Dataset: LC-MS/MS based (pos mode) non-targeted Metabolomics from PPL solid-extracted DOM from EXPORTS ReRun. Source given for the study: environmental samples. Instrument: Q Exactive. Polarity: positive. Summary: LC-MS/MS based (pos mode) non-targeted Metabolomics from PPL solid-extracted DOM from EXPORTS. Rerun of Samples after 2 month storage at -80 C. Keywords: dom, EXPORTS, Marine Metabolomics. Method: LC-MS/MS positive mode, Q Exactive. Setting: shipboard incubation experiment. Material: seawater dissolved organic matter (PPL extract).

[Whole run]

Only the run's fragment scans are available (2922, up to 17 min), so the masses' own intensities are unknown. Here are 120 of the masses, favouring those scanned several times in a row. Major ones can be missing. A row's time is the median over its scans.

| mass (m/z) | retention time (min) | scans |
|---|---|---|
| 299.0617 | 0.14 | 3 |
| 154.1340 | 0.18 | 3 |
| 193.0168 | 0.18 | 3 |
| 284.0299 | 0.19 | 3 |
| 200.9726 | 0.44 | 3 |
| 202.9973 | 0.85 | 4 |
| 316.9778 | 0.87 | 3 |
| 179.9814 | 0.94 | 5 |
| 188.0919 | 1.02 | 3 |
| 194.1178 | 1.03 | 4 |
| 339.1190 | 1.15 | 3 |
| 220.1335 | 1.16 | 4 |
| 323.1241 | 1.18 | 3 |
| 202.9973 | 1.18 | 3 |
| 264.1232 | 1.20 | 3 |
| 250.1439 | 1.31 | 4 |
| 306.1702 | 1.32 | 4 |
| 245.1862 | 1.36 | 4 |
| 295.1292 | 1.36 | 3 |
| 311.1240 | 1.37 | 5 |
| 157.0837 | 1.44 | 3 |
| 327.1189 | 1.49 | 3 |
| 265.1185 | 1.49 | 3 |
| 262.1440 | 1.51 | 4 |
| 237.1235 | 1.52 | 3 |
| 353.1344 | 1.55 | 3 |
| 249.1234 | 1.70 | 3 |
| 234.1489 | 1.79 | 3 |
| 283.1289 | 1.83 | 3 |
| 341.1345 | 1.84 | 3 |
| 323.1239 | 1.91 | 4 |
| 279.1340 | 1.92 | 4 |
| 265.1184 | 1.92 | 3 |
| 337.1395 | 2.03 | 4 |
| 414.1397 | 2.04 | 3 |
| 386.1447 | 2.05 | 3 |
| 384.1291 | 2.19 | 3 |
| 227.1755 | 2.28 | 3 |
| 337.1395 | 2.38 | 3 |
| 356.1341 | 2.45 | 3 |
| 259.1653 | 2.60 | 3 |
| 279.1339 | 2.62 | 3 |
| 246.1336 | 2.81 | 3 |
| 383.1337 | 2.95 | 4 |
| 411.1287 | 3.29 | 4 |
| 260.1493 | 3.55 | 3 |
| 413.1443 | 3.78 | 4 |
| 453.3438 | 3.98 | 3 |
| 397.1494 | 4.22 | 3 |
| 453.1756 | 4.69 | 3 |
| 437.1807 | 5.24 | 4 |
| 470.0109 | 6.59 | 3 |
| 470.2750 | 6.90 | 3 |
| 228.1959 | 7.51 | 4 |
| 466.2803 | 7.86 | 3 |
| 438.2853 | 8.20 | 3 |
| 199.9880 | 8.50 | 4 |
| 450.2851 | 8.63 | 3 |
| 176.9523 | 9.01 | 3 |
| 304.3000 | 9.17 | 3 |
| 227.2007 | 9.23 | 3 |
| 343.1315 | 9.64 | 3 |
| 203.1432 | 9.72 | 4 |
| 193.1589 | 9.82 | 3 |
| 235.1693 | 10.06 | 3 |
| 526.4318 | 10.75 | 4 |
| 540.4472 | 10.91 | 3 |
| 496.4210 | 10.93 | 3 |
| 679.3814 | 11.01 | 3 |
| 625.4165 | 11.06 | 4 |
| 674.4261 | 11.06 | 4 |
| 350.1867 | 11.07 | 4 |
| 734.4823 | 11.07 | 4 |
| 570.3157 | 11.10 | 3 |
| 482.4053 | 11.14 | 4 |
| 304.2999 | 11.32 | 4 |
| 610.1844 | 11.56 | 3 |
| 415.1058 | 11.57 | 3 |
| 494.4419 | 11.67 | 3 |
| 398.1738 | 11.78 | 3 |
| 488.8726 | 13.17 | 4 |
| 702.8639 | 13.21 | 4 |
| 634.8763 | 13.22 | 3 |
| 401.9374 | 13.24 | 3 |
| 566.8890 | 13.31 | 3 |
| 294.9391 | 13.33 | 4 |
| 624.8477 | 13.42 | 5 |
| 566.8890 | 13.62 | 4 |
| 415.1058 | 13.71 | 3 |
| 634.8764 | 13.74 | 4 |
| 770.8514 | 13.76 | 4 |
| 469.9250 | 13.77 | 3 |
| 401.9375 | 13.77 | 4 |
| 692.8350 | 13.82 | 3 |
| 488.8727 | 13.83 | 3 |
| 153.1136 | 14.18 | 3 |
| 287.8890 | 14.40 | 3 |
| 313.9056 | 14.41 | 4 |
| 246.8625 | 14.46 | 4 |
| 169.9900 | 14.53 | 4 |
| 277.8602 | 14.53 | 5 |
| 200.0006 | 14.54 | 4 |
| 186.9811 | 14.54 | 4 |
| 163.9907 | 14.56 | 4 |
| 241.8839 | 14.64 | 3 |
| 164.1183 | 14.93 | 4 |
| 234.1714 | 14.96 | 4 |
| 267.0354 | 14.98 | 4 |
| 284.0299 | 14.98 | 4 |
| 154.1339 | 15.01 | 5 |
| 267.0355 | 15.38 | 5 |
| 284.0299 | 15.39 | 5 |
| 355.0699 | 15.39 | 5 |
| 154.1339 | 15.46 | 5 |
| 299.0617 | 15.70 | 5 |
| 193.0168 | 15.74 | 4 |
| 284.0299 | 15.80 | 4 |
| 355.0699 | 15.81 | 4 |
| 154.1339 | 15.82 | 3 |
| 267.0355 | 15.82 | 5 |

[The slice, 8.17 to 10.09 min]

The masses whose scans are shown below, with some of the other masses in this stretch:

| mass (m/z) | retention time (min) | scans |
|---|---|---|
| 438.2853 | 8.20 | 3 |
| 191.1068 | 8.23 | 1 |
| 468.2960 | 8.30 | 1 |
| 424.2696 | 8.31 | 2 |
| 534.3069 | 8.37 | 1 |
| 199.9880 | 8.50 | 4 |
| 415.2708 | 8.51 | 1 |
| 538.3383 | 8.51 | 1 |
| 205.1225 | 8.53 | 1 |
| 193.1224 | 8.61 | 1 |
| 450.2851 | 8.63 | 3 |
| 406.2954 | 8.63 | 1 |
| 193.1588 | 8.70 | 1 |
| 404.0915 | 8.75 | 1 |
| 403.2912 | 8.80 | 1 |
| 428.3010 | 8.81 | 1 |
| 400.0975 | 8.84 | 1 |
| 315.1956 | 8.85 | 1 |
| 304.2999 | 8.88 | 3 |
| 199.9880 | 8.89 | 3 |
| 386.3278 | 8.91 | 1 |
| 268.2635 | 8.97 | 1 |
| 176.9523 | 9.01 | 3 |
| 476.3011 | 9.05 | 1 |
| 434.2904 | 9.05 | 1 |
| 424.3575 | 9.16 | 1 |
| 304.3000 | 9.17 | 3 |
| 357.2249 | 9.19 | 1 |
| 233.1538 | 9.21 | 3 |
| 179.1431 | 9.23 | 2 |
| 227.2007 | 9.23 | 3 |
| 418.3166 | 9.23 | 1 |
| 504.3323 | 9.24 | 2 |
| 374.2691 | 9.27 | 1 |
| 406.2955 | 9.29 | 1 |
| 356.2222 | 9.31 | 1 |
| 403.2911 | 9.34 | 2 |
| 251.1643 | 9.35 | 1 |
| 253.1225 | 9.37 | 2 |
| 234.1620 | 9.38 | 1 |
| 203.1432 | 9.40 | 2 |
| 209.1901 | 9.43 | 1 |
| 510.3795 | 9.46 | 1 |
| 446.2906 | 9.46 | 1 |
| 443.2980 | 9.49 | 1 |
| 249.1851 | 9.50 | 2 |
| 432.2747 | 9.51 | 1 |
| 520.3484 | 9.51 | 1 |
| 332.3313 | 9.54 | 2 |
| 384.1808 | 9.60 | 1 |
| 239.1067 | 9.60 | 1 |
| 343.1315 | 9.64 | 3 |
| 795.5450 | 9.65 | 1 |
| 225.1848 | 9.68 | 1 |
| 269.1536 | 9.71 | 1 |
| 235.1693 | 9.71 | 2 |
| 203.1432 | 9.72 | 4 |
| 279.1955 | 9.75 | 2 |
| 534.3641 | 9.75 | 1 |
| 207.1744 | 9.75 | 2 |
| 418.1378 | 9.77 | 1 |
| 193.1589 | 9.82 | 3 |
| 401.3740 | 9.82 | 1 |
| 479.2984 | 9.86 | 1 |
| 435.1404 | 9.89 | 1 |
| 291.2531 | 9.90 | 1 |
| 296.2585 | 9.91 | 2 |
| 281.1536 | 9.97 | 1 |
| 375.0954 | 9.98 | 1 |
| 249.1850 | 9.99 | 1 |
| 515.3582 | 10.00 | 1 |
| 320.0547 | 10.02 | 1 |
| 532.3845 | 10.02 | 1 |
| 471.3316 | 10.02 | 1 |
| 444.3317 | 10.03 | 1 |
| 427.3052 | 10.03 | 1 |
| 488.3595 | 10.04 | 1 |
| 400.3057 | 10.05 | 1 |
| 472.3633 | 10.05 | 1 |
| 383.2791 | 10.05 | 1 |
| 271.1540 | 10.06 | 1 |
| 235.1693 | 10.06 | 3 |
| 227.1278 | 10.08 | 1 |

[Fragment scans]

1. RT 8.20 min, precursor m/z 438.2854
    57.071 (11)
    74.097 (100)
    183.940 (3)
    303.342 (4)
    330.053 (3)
Ion formula probably C24H40NO6+. This scan alone may not settle the call. Confidence 0.83.
Peak assignments:
  74.097 = C4H12N+
  57.071 = C4H9+

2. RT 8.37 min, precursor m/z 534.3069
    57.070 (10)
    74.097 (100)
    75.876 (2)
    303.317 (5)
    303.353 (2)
Small ions: 74.097 C4H12N+, 57.070 C4H9+. Ranked ion formulas (unconfirmed): C29H44NO8+ 0.44. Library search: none.

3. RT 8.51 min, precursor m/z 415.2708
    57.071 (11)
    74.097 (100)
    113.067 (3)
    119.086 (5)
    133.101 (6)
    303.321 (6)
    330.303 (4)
Small ions: 133.101 C10H13+, 74.097 C4H12N+. Ranked ion formulas (unconfirmed): C23H35N4O3+ 0.36. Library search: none.

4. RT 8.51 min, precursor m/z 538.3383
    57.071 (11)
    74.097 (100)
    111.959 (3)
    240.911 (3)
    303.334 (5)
Small ions: 74.097 C4H12N+. Ranked ion formulas (unconfirmed): C29H48NO8+ 0.16. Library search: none.

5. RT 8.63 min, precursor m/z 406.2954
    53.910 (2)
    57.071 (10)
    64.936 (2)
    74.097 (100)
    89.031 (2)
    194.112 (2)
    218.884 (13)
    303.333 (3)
Ion formula probably C24H40NO4+. Confidence 0.83.
Peak assignments:
  74.097 = C4H12N+
  57.071 = C4H9+

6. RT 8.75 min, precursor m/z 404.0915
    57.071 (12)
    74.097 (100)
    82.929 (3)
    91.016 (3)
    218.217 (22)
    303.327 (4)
Small ions: 74.097 C4H12N+, 57.071 C4H9+. Ranked ion formulas (unconfirmed): C18H18N3O6S+ 0.58. The first would be C18H17N3O6S as [M+H]+. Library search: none.

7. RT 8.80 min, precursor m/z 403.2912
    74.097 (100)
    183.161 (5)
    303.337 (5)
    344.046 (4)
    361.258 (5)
Small ions: 74.097 C4H12N+. Ranked ion formulas (unconfirmed): C19H39N4O5+ 0.20. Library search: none.

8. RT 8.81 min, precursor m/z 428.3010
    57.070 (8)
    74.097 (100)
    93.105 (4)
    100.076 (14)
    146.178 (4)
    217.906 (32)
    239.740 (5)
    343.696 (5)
Ion formula probably C23H42NO6+. This scan alone may not settle the call. Confidence 0.90.
Peak assignments:
  100.076 = C5H10NO+
  74.097 = C4H12N+
  57.070 = C4H9+

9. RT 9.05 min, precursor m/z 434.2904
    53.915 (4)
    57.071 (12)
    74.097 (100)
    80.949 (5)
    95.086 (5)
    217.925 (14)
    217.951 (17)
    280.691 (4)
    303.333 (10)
Ion formula probably C25H40NO5+. Another ion of the same compound would help confirm this. Confidence 0.64.
Peak assignments:
  95.086 = C7H11+
  74.097 = C4H12N+
  57.071 = C4H9+

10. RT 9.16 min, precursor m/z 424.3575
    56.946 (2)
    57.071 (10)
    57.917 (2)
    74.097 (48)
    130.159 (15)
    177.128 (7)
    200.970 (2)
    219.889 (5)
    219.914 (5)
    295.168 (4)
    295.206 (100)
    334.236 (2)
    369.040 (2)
C29H46NO+; most likely C29H45NO as [M+H]+. No structure assigned. Confidence 0.70.
Peak assignments:
  295.206 = C21H27O+
  177.128 = C12H17O+
  130.159 = C8H20N+
  74.097 = C4H12N+
  57.071 = C4H9+
Chance of each structure for C29H45NO [M+H]+:
  CC(C)(C)c1cc(C(c2ccccc2)N(C(C)(C)C)C(C)(C)C)c(O)c(C(C)(C)C)c1 (in silico) 0.08
  2,6-ditert-butyl-4-[(dibutylamino)-phenylmethyl]phenol, CCCCN(CCCC)C(c1ccccc1)c1cc(C(C)(C)C)c(O)c(C(C)(C)C)c1 0.06
  not listed 0.86

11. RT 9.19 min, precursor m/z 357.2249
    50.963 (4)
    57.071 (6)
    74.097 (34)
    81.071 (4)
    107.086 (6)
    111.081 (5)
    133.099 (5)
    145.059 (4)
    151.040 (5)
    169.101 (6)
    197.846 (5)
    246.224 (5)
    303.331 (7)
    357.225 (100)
Small ions: 169.101 C13H13+, 111.081 C7H11O+, 107.086 C8H11+, 74.097 C4H12N+. Formula: undetermined. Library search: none.

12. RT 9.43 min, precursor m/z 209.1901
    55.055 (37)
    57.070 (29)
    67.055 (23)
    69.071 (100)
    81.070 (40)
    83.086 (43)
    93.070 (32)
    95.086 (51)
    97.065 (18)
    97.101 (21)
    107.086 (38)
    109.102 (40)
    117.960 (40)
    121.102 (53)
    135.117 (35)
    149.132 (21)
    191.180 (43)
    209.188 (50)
Tentatively the lipid FA 14:1 (C14H26O2, [M+H-H2O]+). Confidence 0.60.
Peak assignments:
  191.180 = C14H23+ (H2O lost)
  149.132 = C11H17+ (C3H8O lost)
  135.117 = C10H15+ (C4H10O lost)
  121.102 = C9H13+ (C5H12O lost)
  109.102 = C8H13+
  107.086 = C8H11+
  97.101 = C7H13+
  97.065 = C6H9O+
  95.086 = C7H11+
  93.070 = C7H9+
  83.086 = C6H11+
  81.070 = C6H9+
  69.071 = C5H9+
  67.055 = C5H7+
  57.070 = C4H9+
  55.055 = C4H7+

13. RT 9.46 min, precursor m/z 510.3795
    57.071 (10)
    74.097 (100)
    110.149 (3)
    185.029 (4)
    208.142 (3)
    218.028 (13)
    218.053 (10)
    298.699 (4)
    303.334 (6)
Small ions: 74.097 C4H12N+, 57.071 C4H9+. Formula: undetermined. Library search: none.

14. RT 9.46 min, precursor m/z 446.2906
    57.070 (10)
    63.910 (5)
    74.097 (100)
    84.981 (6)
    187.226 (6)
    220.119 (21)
Small ions: 74.097 C4H12N+, 57.070 C4H9+. Formula: undetermined. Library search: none.

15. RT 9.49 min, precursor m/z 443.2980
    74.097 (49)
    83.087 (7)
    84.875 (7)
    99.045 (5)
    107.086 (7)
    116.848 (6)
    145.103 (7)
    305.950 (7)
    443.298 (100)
Small ions: 107.086 C8H11+, 99.045 C5H7O2+, 74.097 C4H12N+. Formula: undetermined. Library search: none.

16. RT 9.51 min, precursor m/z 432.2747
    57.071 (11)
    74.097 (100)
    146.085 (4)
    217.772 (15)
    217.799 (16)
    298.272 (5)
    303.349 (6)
Small ions: 74.097 C4H12N+. Ranked ion formulas (unconfirmed): C25H38NO5+ 0.28. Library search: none.

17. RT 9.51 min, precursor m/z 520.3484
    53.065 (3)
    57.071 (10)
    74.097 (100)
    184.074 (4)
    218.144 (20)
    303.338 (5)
Small ions: 74.097 C4H12N+, 57.071 C4H9+. Formula: undetermined. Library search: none.

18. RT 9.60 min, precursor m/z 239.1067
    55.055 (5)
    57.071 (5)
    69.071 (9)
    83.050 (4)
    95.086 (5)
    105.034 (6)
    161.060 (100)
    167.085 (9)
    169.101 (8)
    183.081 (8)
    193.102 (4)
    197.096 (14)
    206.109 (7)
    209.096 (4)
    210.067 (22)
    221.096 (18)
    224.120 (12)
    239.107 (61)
C16H15O2+; most likely C16H14O2 as [M+H]+. No structure assigned. Confidence 0.82.
Peak assignments:
  239.107 = C16H15O2+ precursor
  221.096 = C16H13O+ (H2O lost)
  210.067 = C14H10O2+•
  197.096 = C14H13O+ (C2H2O lost)
  193.102 = C15H13+ (CH2O2 lost)
  183.081 = C13H11O+ (C3H4O lost)
  169.101 = C13H13+ (C3H2O2 lost)
  167.085 = C13H11+ (C3H4O2 lost)
  161.060 = C10H9O2+ (C6H6 lost)
  105.034 = C7H5O+
  83.050 = C5H7O+
  69.071 = C5H9+
  57.071 = C4H9+
  55.055 = C4H7+

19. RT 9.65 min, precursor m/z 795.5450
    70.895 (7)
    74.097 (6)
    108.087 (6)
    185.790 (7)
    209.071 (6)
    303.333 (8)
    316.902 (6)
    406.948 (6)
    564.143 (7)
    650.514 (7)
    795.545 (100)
The ion is C39H80NaO14+. Another ion of the same compound would help confirm this.

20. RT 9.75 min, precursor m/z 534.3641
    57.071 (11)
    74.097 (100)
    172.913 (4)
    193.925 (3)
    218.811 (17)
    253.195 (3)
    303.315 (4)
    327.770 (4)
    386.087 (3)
Small ions: 74.097 C4H12N+. Ranked ion formulas (unconfirmed): C27H52NO9+ 0.10. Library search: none.

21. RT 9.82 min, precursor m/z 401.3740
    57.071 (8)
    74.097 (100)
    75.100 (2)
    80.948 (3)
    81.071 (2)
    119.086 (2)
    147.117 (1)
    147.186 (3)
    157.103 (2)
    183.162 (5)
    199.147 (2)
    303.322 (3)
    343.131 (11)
Ion formula probably C23H49N2O3+. Confidence 0.83.
Peak assignments:
  74.097 = C4H12N+
  57.071 = C4H9+

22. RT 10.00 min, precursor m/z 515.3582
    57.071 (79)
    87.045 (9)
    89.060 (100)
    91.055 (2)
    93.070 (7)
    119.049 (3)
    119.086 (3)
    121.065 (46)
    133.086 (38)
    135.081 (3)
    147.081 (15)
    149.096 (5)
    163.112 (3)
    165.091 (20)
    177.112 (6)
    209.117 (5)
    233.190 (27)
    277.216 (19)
Likely CC(C)(C)CC(C)(C)c1ccc(OCCOCCOCCOCCOCCOCCOCCO)cc1 (C28H50O8, [M+H]+). Confidence 0.72.
Peak assignments:
  277.216 = C18H29O2+ (piece *CCOCCOc1ccc(C(C)(C)CC(C)(C)C)cc1)
  233.190 = C16H25O+ (piece *CCOc1ccc(C(C)(C)CC(C)(C)C)cc1)
  209.117 = C12H17O3+
  165.091 = C10H13O2+
  149.096 = C10H13O+
  147.081 = C10H11O+
  121.065 = C8H9O+
  93.070 = C7H9+
  87.045 = C4H7O2+
  57.071 = C4H9+ (piece *C(C)(C)C)
Chance of each structure for C28H50O8 [M+H]+:
  CC(C)(C)CC(C)(C)c1ccc(OCCOCCOCCOCCOCCOCCOCCO)cc1 0.72
  not listed 0.28

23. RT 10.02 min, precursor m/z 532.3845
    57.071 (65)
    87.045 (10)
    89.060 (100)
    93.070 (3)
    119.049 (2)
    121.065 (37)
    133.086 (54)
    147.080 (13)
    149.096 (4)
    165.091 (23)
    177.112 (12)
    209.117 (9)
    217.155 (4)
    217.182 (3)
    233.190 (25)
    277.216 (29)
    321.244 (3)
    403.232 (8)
Comes out with scan 22, and together they fit one molecule, C28H50O8, as [M+H]+ there and [M+NH4]+ here. Likely CC(C)(C)CC(C)(C)c1ccc(OCCOCCOCCOCCOCCOCCOCCO)cc1 (C28H50O8, [M+NH4]+). Confidence 0.78. Class: Benzene and substituted derivatives.
Peak assignments:
  277.216 = C18H29O2+ (piece *CCOCCOc1ccc(C(C)(C)CC(C)(C)C)cc1)
  233.190 = C16H25O+ (piece *CCOc1ccc(C(C)(C)CC(C)(C)C)cc1)
  209.117 = C12H17O3+
  165.091 = C10H13O2+
  147.080 = C10H11O+
  121.065 = C8H9O+
  87.045 = C4H7O2+
  57.071 = C4H9+ (piece *C(C)(C)C)
Chance of each structure for C28H50O8 [M+NH4]+:
  CC(C)(C)CC(C)(C)c1ccc(OCCOCCOCCOCCOCCOCCOCCO)cc1 0.78
  not listed 0.22

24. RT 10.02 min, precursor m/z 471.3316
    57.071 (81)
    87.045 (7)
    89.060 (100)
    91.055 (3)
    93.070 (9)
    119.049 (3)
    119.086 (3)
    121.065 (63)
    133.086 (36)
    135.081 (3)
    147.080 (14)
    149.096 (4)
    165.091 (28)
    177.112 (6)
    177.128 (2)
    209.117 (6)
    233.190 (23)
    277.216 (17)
Likely CC(C)(C)CC(C)(C)c1ccc(OCCOCCOCCOCCOCCOCCO)cc1 (C26H46O7, [M+H]+). Confidence 0.72.
Peak assignments:
  277.216 = C18H29O2+ (piece *CCOCCOc1ccc(C(C)(C)CC(C)(C)C)cc1)
  233.190 = C16H25O+ (piece *CCOc1ccc(C(C)(C)CC(C)(C)C)cc1)
  209.117 = C12H17O3+
  165.091 = C10H13O2+
  147.080 = C10H11O+
  121.065 = C8H9O+
  93.070 = C7H9+
  87.045 = C4H7O2+
  57.071 = C4H9+ (piece *C(C)(C)C)
Chance of each structure for C26H46O7 [M+H]+:
  CC(C)(C)CC(C)(C)c1ccc(OCCOCCOCCOCCOCCOCCO)cc1 0.72
  not listed 0.28

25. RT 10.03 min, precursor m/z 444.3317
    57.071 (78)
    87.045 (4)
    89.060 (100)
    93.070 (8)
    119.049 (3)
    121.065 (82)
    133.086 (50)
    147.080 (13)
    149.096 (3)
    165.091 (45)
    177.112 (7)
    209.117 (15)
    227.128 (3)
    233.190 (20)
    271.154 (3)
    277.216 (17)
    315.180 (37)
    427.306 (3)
Likely CC(C)(C)CC(C)(C)c1ccc(OCCOCCOCCOCCOCCO)cc1 (C24H42O6, [M+NH4]+). Confidence 0.77.
Peak assignments:
  315.180 = C16H27O6+ (piece *c1ccc(OCCOCCOCCOCCOCCO)cc1)
  233.190 = C16H25O+ (piece *CCOc1ccc(C(C)(C)CC(C)(C)C)cc1)
  209.117 = C12H17O3+
  165.091 = C10H13O2+
  147.080 = C10H11O+
  121.065 = C8H9O+
  93.070 = C7H9+
  57.071 = C4H9+ (piece *C(C)(C)C)
Chance of each structure for C24H42O6 [M+NH4]+:
  CC(C)(C)CC(C)(C)c1ccc(OCCOCCOCCOCCOCCO)cc1 0.77
  not listed 0.23

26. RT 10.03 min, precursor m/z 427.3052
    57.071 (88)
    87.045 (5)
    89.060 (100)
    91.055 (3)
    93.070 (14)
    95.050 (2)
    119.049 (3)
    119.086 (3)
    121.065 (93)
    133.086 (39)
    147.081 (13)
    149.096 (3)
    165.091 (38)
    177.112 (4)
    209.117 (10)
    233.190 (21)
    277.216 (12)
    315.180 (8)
Comes out with scan 25, and together they fit one molecule, C24H42O6, as [M+NH4]+ there and [M+H]+ here. [M+H]+ of C24H42O6; best candidate, uncertain: CC(C)(C)CC(C)(C)c1ccc(OCCOCCOCCOCCOCCO)cc1. Confidence 0.69. Class: Benzene and substituted derivatives.
Peak assignments:
  277.216 = C18H29O2+
  233.190 = C16H25O+
  209.117 = C12H17O3+
  165.091 = C10H13O2+
  147.081 = C10H11O+
  121.065 = C8H9O+
  93.070 = C7H9+
  87.045 = C4H7O2+
  57.071 = C4H9+
Chance of each structure for C24H42O6 [M+H]+:
  CC(C)(C)CC(C)(C)c1ccc(OCCOCCOCCOCCOCCO)cc1 0.69
  not listed 0.31

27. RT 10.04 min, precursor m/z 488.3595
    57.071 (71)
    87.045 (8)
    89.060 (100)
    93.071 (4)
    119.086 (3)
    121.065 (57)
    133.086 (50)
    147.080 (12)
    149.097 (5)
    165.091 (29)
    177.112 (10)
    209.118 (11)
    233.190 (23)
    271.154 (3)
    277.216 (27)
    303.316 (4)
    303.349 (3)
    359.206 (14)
Elutes with scan 24, and together they fit one molecule, C26H46O7, as [M+H]+ there and [M+NH4]+ here. Likely CC(C)(C)CC(C)(C)c1ccc(OCCOCCOCCOCCOCCOCCO)cc1 (C26H46O7, [M+NH4]+). Confidence 0.78. Class: Benzene and substituted derivatives.
Peak assignments:
  209.118 = C12H17O3+
  165.091 = C10H13O2+
  149.097 = C10H13O+
  147.080 = C10H11O+
  121.065 = C8H9O+
  93.071 = C7H9+
  87.045 = C4H7O2+
  57.071 = C4H9+ (piece *C(C)(C)C)
Chance of each structure for C26H46O7 [M+NH4]+:
  CC(C)(C)CC(C)(C)c1ccc(OCCOCCOCCOCCOCCOCCO)cc1 0.78
  not listed 0.22

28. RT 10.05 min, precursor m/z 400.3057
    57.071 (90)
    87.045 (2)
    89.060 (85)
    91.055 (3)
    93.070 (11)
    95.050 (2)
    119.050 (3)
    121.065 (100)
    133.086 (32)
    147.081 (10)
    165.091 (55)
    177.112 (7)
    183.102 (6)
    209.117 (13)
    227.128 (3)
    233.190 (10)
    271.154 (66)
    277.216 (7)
Likely Triton X-45(n=4), CC(C)(C)CC(C)(C)c1ccc(OCCOCCOCCOCCO)cc1 (C22H38O5, [M+NH4]+). Confidence 0.79. Class: Benzene and substituted derivatives.
Peak assignments:
  271.154 = C14H23O5+ (piece *c1ccc(OCCOCCOCCOCCO)cc1)
  209.117 = C12H17O3+
  183.102 = C10H15O3+
  165.091 = C10H13O2+
  147.081 = C10H11O+
  121.065 = C8H9O+
  93.070 = C7H9+
  57.071 = C4H9+ (piece *C(C)(C)C)
Chance of each structure for C22H38O5 [M+NH4]+:
  Triton X-45(n=4), CC(C)(C)CC(C)(C)c1ccc(OCCOCCOCCOCCO)cc1 0.79
  not listed 0.21

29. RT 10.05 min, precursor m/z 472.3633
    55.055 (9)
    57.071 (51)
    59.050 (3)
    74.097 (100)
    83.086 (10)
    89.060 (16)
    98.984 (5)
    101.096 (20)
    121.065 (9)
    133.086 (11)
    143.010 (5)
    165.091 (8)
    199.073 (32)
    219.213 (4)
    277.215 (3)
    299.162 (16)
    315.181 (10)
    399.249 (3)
Ion formula probably C26H50NO6+. The call may need more than this one scan. Confidence 0.68.
Peak assignments:
  315.181 = C16H27O6+
  165.091 = C10H13O2+
  121.065 = C8H9O+
  101.096 = C6H13O+
  83.086 = C6H11+
  74.097 = C4H12N+
  57.071 = C4H9+
  55.055 = C4H7+

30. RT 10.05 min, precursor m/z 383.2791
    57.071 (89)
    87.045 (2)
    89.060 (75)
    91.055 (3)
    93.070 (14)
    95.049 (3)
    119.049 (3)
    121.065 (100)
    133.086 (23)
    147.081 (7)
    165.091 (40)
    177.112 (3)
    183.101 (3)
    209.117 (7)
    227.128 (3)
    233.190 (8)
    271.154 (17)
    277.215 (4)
Elutes with scan 28, and together they fit one molecule, C22H38O5, as [M+NH4]+ there and [M+H]+ here. Likely Triton X-45(n=4), CC(C)(C)CC(C)(C)c1ccc(OCCOCCOCCOCCO)cc1 (C22H38O5, [M+H]+). Confidence 0.77. Class: Benzene and substituted derivatives.
Peak assignments:
  271.154 = C14H23O5+ (piece *c1ccc(OCCOCCOCCOCCO)cc1)
  233.190 = C16H25O+ (piece *CCOc1ccc(C(C)(C)CC(C)(C)C)cc1)
  209.117 = C12H17O3+
  165.091 = C10H13O2+
  147.081 = C10H11O+
  121.065 = C8H9O+
  93.070 = C7H9+
  57.071 = C4H9+ (piece *C(C)(C)C)
Chance of each structure for C22H38O5 [M+H]+:
  Triton X-45(n=4), CC(C)(C)CC(C)(C)c1ccc(OCCOCCOCCOCCO)cc1 0.77
  not listed 0.23

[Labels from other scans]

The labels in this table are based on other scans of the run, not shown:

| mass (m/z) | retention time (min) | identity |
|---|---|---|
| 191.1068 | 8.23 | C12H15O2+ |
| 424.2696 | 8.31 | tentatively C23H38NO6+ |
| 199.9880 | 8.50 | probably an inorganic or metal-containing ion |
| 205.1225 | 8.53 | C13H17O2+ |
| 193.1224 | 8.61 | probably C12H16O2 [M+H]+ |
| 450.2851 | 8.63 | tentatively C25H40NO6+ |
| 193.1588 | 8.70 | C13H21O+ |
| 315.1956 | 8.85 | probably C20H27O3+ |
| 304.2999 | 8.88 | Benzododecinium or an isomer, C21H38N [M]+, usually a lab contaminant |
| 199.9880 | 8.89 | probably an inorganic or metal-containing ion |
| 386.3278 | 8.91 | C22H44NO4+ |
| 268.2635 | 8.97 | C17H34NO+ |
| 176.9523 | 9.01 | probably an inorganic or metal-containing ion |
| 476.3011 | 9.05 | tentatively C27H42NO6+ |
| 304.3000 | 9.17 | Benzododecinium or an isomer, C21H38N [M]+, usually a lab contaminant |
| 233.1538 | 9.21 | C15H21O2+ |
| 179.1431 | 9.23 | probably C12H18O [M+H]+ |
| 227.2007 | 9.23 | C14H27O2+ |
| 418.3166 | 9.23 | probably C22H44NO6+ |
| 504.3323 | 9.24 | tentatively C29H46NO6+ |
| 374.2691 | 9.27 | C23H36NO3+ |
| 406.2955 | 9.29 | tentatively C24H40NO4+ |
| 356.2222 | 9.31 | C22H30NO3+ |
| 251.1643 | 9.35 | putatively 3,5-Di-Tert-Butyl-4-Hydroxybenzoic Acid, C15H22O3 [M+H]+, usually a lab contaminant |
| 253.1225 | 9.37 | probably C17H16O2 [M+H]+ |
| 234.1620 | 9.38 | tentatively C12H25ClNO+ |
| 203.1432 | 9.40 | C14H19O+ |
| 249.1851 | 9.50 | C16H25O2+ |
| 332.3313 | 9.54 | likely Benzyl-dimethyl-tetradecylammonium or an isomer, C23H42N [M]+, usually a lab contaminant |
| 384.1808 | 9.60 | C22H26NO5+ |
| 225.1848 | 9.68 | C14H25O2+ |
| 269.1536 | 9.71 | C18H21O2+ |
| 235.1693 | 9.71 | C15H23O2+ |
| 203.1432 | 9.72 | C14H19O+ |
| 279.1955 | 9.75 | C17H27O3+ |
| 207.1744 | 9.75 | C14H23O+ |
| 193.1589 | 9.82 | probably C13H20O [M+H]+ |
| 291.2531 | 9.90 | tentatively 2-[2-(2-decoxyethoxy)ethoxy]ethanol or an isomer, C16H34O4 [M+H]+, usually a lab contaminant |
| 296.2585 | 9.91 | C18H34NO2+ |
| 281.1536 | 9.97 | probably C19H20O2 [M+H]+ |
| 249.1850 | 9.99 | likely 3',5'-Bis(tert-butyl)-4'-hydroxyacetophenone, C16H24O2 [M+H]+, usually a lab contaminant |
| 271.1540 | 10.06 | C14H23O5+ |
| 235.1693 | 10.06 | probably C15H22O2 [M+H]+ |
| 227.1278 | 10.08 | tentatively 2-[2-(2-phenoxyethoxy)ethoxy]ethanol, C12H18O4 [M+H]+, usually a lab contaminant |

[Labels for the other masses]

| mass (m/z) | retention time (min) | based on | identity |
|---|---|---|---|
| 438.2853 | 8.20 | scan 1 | tentatively C24H40NO6+ |
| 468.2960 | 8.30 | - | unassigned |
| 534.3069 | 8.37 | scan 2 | unassigned |
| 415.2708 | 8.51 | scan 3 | unassigned |
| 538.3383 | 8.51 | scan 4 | unassigned |
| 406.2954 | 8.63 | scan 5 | tentatively C24H40NO4+ |
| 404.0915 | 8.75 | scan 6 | unassigned |
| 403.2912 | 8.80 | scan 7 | unassigned |
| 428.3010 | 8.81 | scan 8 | tentatively C23H42NO6+ |
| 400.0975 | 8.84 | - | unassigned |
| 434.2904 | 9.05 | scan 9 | tentatively C25H40NO5+ |
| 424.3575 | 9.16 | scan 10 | probably C29H45NO [M+H]+ |
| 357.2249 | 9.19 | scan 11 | unassigned |
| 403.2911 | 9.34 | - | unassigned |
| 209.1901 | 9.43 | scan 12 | tentatively FA 14:1, C14H26O2 [M+H-H2O]+ |
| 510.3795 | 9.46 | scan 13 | unassigned |
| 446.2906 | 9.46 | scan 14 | unassigned |
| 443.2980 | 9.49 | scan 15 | unassigned |
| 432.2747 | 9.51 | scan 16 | unassigned |
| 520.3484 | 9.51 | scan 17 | unassigned |
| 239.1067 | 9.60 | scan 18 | probably C16H14O2 [M+H]+ |
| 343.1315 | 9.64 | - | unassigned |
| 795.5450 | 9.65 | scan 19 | probably C39H80NaO14+ |
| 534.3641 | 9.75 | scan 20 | unassigned |
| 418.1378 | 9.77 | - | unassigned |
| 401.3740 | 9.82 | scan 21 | tentatively C23H49N2O3+ |
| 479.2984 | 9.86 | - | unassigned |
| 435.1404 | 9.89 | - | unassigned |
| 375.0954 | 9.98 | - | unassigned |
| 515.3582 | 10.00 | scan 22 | likely CC(C)(C)CC(C)(C)c1ccc(OCCOCCOCCOCCOCCOCCOCCO)cc1, C28H50O8 [M+H]+, usually a lab contaminant |
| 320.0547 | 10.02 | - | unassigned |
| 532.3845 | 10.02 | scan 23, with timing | probably [M+NH4]+ of the molecule that gives 515.3582 (C28H50O8), usually a lab contaminant |
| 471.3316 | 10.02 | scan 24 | likely CC(C)(C)CC(C)(C)c1ccc(OCCOCCOCCOCCOCCOCCO)cc1, C26H46O7 [M+H]+, usually a lab contaminant |
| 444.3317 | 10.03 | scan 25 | likely CC(C)(C)CC(C)(C)c1ccc(OCCOCCOCCOCCOCCO)cc1, C24H42O6 [M+NH4]+, usually a lab contaminant |
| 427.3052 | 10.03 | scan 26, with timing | probably [M+H]+ of the molecule that gives 444.3317 (likely CC(C)(C)CC(C)(C)c1ccc(OCCOCCOCCOCCOCCO)cc1), usually a lab contaminant |
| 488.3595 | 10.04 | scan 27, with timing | probably [M+NH4]+ of the molecule that gives 471.3316 (C26H46O7), usually a lab contaminant |
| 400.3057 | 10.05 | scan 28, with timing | probably [M+NH4]+ of the molecule that gives 383.2791 (likely Triton X-45(n=4)), usually a lab contaminant |
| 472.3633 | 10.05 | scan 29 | tentatively C26H50NO6+ |
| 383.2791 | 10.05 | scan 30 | likely Triton X-45(n=4), C22H38O5 [M+H]+, usually a lab contaminant |

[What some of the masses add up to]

- At 10.00 min, 2 masses probably come from one molecule, likely CC(C)(C)CC(C)(C)c1ccc(OCCOCCOCCOCCOCCOCCOCCO)cc1 (C28H50O8), usually a lab contaminant: 515.3582 [M+H]+ and 532.3845 [M+NH4]+.
- At 10.02 min, 2 masses probably come from one molecule, likely CC(C)(C)CC(C)(C)c1ccc(OCCOCCOCCOCCOCCOCCO)cc1 (C26H46O7), usually a lab contaminant: 471.3316 [M+H]+ and 488.3595 [M+NH4]+.
- At 10.03 min, 2 masses probably come from one molecule, likely CC(C)(C)CC(C)(C)c1ccc(OCCOCCOCCOCCOCCO)cc1 (C24H42O6), usually a lab contaminant: 444.3317 [M+NH4]+ and 427.3052 [M+H]+.
- At 10.05 min, 2 masses probably come from one molecule, likely Triton X-45(n=4) (C22H38O5), usually a lab contaminant: 383.2791 [M+H]+ and 400.3057 [M+NH4]+.